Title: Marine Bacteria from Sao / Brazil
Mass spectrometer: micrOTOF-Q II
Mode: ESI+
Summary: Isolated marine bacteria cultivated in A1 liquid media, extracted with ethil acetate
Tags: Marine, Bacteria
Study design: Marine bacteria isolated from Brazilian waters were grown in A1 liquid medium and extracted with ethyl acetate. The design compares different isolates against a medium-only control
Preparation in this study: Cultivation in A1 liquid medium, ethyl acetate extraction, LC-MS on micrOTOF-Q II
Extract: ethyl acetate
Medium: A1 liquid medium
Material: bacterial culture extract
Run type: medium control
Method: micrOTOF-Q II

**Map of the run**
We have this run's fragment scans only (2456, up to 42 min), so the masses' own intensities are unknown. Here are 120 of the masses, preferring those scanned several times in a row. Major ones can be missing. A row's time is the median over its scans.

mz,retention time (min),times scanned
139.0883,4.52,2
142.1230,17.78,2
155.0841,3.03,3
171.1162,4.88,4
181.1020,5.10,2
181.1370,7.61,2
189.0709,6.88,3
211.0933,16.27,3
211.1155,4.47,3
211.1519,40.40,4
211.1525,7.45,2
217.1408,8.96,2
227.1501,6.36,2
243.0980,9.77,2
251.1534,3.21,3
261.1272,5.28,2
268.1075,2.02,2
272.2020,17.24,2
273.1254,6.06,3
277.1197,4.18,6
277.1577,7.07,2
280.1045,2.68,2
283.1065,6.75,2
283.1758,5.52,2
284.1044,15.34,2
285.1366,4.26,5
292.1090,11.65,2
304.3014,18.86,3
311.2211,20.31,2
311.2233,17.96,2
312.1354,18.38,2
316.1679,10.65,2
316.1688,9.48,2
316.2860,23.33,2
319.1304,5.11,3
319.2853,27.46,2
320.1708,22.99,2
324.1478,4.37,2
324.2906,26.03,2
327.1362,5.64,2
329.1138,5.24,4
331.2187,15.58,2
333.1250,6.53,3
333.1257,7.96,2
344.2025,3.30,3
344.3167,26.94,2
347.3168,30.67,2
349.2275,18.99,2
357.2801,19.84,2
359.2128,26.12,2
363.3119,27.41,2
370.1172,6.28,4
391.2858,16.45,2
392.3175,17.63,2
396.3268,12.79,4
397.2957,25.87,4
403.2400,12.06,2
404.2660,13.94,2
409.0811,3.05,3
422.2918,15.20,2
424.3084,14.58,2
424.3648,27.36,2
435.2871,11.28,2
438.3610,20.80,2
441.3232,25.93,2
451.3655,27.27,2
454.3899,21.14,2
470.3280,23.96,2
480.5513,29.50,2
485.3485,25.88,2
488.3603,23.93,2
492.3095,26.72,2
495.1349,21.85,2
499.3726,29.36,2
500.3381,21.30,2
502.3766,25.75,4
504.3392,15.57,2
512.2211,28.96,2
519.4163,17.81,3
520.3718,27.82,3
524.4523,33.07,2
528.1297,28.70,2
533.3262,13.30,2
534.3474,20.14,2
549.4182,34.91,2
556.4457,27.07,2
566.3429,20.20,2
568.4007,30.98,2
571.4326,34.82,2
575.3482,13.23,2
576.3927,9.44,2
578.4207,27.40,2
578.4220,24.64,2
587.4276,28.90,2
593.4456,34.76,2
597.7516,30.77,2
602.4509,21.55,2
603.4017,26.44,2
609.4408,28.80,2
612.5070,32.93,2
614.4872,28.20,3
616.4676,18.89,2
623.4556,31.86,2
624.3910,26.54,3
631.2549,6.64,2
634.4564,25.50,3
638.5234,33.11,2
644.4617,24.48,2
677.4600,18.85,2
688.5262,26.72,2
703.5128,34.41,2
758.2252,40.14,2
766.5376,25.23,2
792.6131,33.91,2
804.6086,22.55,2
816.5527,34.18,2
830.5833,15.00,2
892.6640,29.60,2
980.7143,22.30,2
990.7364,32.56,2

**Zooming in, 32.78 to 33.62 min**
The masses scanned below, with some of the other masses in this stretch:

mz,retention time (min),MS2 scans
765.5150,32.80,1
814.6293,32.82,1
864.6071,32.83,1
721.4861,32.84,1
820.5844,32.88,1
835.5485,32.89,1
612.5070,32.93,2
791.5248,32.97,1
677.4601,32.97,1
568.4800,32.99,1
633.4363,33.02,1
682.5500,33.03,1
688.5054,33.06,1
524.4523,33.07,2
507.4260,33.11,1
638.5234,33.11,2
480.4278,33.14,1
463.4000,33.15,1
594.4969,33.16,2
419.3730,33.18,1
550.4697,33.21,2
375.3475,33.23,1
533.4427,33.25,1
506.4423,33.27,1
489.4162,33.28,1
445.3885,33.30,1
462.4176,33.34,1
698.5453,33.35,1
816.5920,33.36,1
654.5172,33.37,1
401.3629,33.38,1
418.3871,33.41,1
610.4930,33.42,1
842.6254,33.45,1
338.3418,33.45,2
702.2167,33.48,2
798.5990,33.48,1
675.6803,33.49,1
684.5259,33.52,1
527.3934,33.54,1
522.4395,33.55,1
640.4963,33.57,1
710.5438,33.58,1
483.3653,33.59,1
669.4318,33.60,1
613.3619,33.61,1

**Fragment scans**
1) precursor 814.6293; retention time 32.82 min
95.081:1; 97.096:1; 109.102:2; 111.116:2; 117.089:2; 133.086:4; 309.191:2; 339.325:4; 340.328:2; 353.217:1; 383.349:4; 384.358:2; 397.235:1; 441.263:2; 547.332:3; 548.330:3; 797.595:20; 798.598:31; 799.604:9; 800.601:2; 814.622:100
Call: Neutral losses: NH3 to 797.595. By mass alone: 111.116 C8H15+, 109.102 C8H13+.

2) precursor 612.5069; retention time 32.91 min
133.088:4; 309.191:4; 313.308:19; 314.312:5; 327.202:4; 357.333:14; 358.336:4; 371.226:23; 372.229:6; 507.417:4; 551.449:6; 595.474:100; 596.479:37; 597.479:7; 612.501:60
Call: [M+NH4]+ of C32H66O9; a weak lead is CCCCCCCCCCCCCCCCOCCOCCOCCOCCOCCOCCOCCOCCO or something close to it. Confidence 0.58. Class: Organooxygen compounds.
Peak assignments:
612.501 precursor
595.474 C32H67O9+ (loss of NH3)
551.449 C30H63O8+ (loss of C2H7NO)
371.226 C16H35O9+
313.308 C20H41O2+

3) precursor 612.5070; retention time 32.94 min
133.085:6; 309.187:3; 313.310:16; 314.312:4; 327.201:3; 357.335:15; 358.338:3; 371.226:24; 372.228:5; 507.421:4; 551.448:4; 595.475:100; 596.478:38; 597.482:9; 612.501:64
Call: [M+NH4]+ of C32H66O9; a weak lead is CCCCCCCCCCCCCCCCOCCOCCOCCOCCOCCOCCOCCOCCO or something close to it. Confidence 0.58. Class: Organooxygen compounds.
Peak assignments:
612.501 precursor
595.475 C32H67O9+ (loss of NH3)
551.448 C30H63O8+ (loss of C2H7NO)
371.226 C16H35O9+
313.310 C20H41O2+

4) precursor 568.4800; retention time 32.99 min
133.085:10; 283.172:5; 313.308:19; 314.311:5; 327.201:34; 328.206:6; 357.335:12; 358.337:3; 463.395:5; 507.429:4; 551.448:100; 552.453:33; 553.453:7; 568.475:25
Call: [M+NH4]+ of C30H62O8; a weak lead is CCCCCCCCCCCCCCCCOCCOCCOCCOCCOCCOCCOCCO or something close to it. Confidence 0.52. Class: Organooxygen compounds.
Peak assignments:
568.475 precursor
551.448 C30H63O8+ (loss of NH3)
463.395 C26H55O6+
327.201 C14H31O8+
283.172 C12H27O7+

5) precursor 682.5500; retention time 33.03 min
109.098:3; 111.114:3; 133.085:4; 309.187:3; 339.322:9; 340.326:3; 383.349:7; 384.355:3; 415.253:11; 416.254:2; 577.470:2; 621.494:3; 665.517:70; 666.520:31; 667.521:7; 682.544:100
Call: C36H76NO10+; most likely C36H72O10 as [M+NH4]+. No structure assigned. Confidence 0.84.
Candidates for C36H72O10 [M+NH4]+, with the chance of each:
CCCCCCCCC=CCCCCCCCCOCCOCCOCCOCCOCCOCCOCCOCCOCCO (0.45)
CCCCCCCCCCCCCCCCCCCC(=O)OCCOCCOCCOCCOCCOCCOCCOCCO (in silico) (0.04)
something else (0.51)
Peak assignments:
682.544 precursor
665.517 C36H73O10+ (loss of NH3)
415.253 C18H39O10+
339.322 C22H43O2+

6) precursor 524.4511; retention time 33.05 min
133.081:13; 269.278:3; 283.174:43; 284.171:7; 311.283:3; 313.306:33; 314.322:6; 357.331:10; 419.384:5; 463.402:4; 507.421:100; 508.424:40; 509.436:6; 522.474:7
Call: [M+NH4]+ of C28H58O7; a weak lead is CCCCCCCCCCCCCCCCOCCOCCOCCOCCOCCOCCO or something close to it. Confidence 0.51. Class: Organooxygen compounds.
Peak assignments:
507.421 C28H59O7+ (loss of NH3)
284.171 C11H26NO7+
283.174 C12H27O7+

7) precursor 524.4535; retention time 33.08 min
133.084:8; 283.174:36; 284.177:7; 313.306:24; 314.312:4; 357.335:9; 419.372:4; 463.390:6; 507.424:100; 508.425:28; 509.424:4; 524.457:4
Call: [M+NH4]+ of C28H58O7; a weak lead is CCCCCCCCCCCCCCCCOCCOCCOCCOCCOCCOCCO or something close to it. Confidence 0.53. Class: Organooxygen compounds.
Peak assignments:
507.424 C28H59O7+ (loss of NH3)
419.372 C24H51O5+
283.174 C12H27O7+

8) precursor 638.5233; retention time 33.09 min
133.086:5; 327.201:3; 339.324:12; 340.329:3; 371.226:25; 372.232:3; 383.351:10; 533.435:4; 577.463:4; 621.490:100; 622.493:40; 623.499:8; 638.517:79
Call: C34H72NO9+; most likely C34H68O9 as [M+NH4]+. No structure assigned. Confidence 0.87.
Candidates for C34H68O9 [M+NH4]+, with the chance of each:
CCCCCCCCC=CCCCCCCCCOCCOCCOCCOCCOCCOCCOCCOCCO (0.40)
something else (0.60)
Peak assignments:
638.517 precursor
621.490 C34H69O9+ (loss of NH3)
533.435 C30H61O7+
371.226 C16H35O9+
339.324 C22H43O2+

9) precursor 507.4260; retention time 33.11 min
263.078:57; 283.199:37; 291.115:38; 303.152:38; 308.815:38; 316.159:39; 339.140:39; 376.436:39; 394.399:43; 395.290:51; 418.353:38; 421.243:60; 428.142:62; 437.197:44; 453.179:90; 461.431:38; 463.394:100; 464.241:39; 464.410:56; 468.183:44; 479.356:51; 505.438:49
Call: Appears at about the same time as scan 6, and the two masses fit one molecule, C28H58O7, as [M+NH4]+ there and [M+H]+ here. So this ion is probably C28H59O7+.

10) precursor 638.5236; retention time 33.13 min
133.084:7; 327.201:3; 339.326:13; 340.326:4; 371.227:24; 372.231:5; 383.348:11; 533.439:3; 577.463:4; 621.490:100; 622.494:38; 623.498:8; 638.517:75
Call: C34H72NO9+; most likely C34H68O9 as [M+NH4]+. No structure assigned. Confidence 0.87.
Candidates for C34H68O9 [M+NH4]+, with the chance of each:
CCCCCCCCC=CCCCCCCCCOCCOCCOCCOCCOCCOCCOCCOCCO (0.40)
something else (0.60)
Peak assignments:
638.517 precursor
621.490 C34H69O9+ (loss of NH3)
371.227 C16H35O9+
339.326 C22H43O2+

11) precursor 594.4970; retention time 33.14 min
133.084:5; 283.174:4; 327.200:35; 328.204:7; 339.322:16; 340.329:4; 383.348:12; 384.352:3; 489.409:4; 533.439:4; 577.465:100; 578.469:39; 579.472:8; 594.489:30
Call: [M+NH4]+ of C32H64O8; a weak lead is CCCCCCCCC=CCCCCCCCCOCCOCCOCCOCCOCCOCCOCCO or something close to it. Confidence 0.56.
Peak assignments:
594.489 precursor
577.465 C32H65O8+ (loss of NH3)
327.200 C14H31O8+
283.174 C12H27O7+

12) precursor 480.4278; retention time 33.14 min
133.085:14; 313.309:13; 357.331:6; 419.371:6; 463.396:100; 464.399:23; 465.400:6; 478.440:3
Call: C26H58NO6+; most likely C26H54O6 as [M+NH4]+. No structure assigned. Confidence 0.97. Class: Organooxygen compounds.
Candidates for C26H54O6 [M+NH4]+, with the chance of each:
2-[2-[2-[2-(2-hexadecoxyethoxy)ethoxy]ethoxy]ethoxy]ethanol, CCCCCCCCCCCCCCCCOCCOCCOCCOCCOCCO (0.46)
something else (0.54)
Peak assignments:
463.396 C26H55O6+ (loss of NH3)
419.371 C24H51O5+ (loss of C2H7NO)

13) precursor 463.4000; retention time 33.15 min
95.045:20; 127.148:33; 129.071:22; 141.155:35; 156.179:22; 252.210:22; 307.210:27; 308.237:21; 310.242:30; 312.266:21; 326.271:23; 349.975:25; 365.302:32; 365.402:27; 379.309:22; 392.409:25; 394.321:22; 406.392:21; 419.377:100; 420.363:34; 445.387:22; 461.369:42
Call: Appears at about the same time as scan 12, and the two masses fit one molecule, C26H54O6, as [M+NH4]+ there and [M+H]+ here. So this ion is probably C26H55O6+.

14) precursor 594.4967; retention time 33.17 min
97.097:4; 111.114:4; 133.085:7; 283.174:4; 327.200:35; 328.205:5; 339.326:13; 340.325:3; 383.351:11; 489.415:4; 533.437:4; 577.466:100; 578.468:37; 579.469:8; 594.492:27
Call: [M+NH4]+ of C32H64O8; a weak lead is CCCCCCCCC=CCCCCCCCCOCCOCCOCCOCCOCCOCCOCCO or something close to it. Confidence 0.56.
Peak assignments:
594.492 precursor
577.466 C32H65O8+ (loss of NH3)
533.437 C30H61O7+ (loss of C2H7NO)
327.200 C14H31O8+

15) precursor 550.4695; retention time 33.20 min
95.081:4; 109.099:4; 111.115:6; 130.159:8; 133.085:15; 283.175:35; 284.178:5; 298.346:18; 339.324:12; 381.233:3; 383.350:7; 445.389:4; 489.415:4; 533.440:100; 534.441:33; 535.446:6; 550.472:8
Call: [M+NH4]+ of C30H60O7; a weak lead is CCCCCCCCC=CCCCCCCCCOCCOCCOCCOCCOCCOCCO or something close to it. Confidence 0.54.
Peak assignments:
533.440 C30H61O7+ (loss of NH3)
489.415 C28H57O6+ (loss of C2H7NO)
298.346 C20H44N+
283.175 C12H27O7+
111.115 C8H15+

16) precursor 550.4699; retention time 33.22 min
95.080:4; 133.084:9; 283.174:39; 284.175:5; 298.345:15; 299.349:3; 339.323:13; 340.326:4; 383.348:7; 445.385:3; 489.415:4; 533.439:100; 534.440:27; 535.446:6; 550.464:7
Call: [M+NH4]+ of C30H60O7; a weak lead is CCCCCCCCC=CCCCCCCCCOCCOCCOCCOCCOCCOCCO or something close to it. Confidence 0.54.
Peak assignments:
550.464 precursor
533.439 C30H61O7+ (loss of NH3)
298.345 C20H44N+
283.174 C12H27O7+

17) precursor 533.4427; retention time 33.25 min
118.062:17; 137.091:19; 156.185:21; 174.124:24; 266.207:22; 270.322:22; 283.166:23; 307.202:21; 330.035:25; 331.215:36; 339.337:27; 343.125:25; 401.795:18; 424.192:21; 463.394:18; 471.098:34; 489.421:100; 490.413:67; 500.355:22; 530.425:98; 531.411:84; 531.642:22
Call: Comes out with scan 15, and the two masses fit one molecule, C30H60O7, as [M+NH4]+ there and [M+H]+ here. That would make the ion C30H61O7+.

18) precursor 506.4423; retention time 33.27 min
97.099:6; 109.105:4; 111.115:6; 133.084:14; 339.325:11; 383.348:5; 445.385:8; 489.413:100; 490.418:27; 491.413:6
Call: [M+NH4]+ of C28H56O6; a weak lead is CCCCCCCCC=CCCCCCCCCOCCOCCOCCOCCOCCO or something close to it. Confidence 0.51. Class: Organooxygen compounds.
Peak assignments:
489.413 C28H57O6+ (loss of NH3)
445.385 C26H53O5+ (loss of C2H7NO)

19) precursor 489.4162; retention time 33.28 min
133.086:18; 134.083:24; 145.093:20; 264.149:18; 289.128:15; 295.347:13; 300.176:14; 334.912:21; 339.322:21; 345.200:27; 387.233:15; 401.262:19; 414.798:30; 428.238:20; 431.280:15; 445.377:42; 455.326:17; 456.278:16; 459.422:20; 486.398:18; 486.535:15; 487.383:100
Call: Comes out with scan 18, and the two masses fit one molecule, C28H56O6, as [M+NH4]+ there and [M+H]+ here. So this ion is probably C28H57O6+.

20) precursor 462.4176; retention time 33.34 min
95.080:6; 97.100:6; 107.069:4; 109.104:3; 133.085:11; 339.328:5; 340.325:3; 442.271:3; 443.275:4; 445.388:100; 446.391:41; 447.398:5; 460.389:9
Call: Best ion formula, uncertain: C26H56NO5+. Confidence 0.57.
Candidates for C26H52O5 [M+NH4]+, with the chance of each:
2-[2-[2-(2-octadec-9-enoxyethoxy)ethoxy]ethoxy]ethanol, CCCCCCCCC=CCCCCCCCCOCCOCCOCCOCCO (0.10)
something else (0.90)
Peak assignments:
445.388 C26H53O5+ (loss of NH3)
97.100 C7H13+

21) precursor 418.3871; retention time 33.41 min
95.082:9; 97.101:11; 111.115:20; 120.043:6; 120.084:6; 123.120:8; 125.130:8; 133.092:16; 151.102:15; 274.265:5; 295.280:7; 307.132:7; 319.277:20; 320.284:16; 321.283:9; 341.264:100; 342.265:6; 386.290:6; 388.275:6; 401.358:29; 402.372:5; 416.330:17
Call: Neutral losses: NH3 to 401.358. By mass alone: 125.130 C9H17+, 111.115 C8H15+, 97.101 C7H13+.

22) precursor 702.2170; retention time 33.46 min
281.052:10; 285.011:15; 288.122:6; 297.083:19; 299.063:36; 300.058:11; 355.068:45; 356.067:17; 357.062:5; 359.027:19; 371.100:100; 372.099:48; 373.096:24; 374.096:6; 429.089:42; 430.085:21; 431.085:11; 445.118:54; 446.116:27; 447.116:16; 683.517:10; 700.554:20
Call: Likely siloxane background ion. Confidence 0.95.

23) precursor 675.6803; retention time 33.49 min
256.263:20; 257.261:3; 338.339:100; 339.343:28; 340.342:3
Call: The ion is C44H87N2O2+. Confidence 0.96.
Peak assignments:
338.339 C22H44NO+
256.263 C16H34NO+

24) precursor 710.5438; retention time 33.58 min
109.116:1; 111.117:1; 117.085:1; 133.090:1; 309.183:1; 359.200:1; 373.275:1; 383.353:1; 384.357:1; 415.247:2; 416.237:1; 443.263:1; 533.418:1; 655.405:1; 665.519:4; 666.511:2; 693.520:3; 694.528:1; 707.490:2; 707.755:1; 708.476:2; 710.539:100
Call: Neutral losses: CH3NO to 665.519. By mass alone: 111.117 C8H15+.

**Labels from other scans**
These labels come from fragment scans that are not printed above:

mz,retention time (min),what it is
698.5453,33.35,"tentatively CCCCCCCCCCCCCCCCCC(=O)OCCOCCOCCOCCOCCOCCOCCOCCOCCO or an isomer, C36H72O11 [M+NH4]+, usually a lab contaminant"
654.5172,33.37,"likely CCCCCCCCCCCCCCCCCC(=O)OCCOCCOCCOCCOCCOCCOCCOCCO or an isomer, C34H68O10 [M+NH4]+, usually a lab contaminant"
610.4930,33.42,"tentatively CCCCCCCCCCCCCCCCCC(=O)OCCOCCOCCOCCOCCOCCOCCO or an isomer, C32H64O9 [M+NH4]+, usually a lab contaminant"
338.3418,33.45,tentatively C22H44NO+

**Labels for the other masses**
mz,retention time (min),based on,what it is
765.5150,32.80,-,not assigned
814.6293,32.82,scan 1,not assigned
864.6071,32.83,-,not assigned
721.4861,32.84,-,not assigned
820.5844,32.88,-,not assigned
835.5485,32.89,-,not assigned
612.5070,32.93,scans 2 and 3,"tentatively CCCCCCCCCCCCCCCCOCCOCCOCCOCCOCCOCCOCCOCCO or an isomer, C32H66O9 [M+NH4]+, usually a lab contaminant"
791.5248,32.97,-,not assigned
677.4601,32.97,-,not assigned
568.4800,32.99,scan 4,"tentatively CCCCCCCCCCCCCCCCOCCOCCOCCOCCOCCOCCOCCO or an isomer, C30H62O8 [M+NH4]+, usually a lab contaminant"
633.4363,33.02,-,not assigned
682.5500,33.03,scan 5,"probably C36H72O10 [M+NH4]+, in a PEG-type series, so probably a contaminant"
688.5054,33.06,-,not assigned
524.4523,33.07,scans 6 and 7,"tentatively CCCCCCCCCCCCCCCCOCCOCCOCCOCCOCCOCCO or an isomer, C28H58O7 [M+NH4]+, usually a lab contaminant"
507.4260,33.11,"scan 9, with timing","probably [M+H]+ of the molecule that gives 524.4523 (tentatively CCCCCCCCCCCCCCCCOCCOCCOCCOCCOCCOCCO or an isomer), usually a lab contaminant"
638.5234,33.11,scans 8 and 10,"probably C34H68O9 [M+NH4]+, in a PEG-type series, so probably a contaminant"
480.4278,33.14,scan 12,probably C26H54O6 [M+NH4]+
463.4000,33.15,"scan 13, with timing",probably [M+H]+ of the molecule that gives 480.4278 (C26H54O6)
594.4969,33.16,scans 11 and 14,"tentatively CCCCCCCCC=CCCCCCCCCOCCOCCOCCOCCOCCOCCOCCO or an isomer, C32H64O8 [M+NH4]+, usually a lab contaminant"
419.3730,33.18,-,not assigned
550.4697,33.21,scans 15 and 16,"tentatively CCCCCCCCC=CCCCCCCCCOCCOCCOCCOCCOCCOCCO or an isomer, C30H60O7 [M+NH4]+, usually a lab contaminant"
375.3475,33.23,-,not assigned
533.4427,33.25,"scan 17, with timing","probably [M+H]+ of the molecule that gives 550.4697 (tentatively CCCCCCCCC=CCCCCCCCCOCCOCCOCCOCCOCCOCCO or an isomer), usually a lab contaminant"
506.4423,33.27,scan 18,"tentatively CCCCCCCCC=CCCCCCCCCOCCOCCOCCOCCOCCO or an isomer, C28H56O6 [M+NH4]+, usually a lab contaminant"
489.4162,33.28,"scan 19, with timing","probably [M+H]+ of the molecule that gives 506.4423 (tentatively CCCCCCCCC=CCCCCCCCCOCCOCCOCCOCCOCCO or an isomer), usually a lab contaminant"
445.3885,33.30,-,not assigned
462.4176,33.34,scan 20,"tentatively C26H56NO5+, in a PEG-type series, so probably a contaminant"
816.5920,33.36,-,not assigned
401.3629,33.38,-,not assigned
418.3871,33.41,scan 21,not assigned
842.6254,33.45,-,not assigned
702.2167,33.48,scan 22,probably a siloxane background ion
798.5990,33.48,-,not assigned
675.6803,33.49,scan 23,C44H87N2O2+
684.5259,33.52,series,"probably an ethoxylated polymer, one of a series with steps of C2H4O"
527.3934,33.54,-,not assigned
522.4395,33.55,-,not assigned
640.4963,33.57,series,"probably an ethoxylated polymer, one of a series with steps of C2H4O"
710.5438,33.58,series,"probably an ethoxylated polymer, one of a series with steps of C2H4O"
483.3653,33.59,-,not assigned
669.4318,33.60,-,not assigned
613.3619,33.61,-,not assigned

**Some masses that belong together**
- At 33.07 min, 2 masses probably come from one molecule, tentatively CCCCCCCCCCCCCCCCOCCOCCOCCOCCOCCOCCO or an isomer (C28H58O7), usually a lab contaminant: 524.4523 [M+NH4]+ and 507.4260 [M+H]+.
- At 33.14 min, 2 masses probably come from one molecule, C26H54O6: 480.4278 [M+NH4]+ and 463.4000 [M+H]+.
- At 33.21 min, 2 masses probably come from one molecule, tentatively CCCCCCCCC=CCCCCCCCCOCCOCCOCCOCCOCCOCCO or an isomer (C30H60O7), usually a lab contaminant: 550.4697 [M+NH4]+ and 533.4427 [M+H]+.
- At 33.27 min, 2 masses probably come from one molecule, tentatively CCCCCCCCC=CCCCCCCCCOCCOCCOCCOCCOCCO or an isomer (C28H56O6), usually a lab contaminant: 506.4423 [M+NH4]+ and 489.4162 [M+H]+.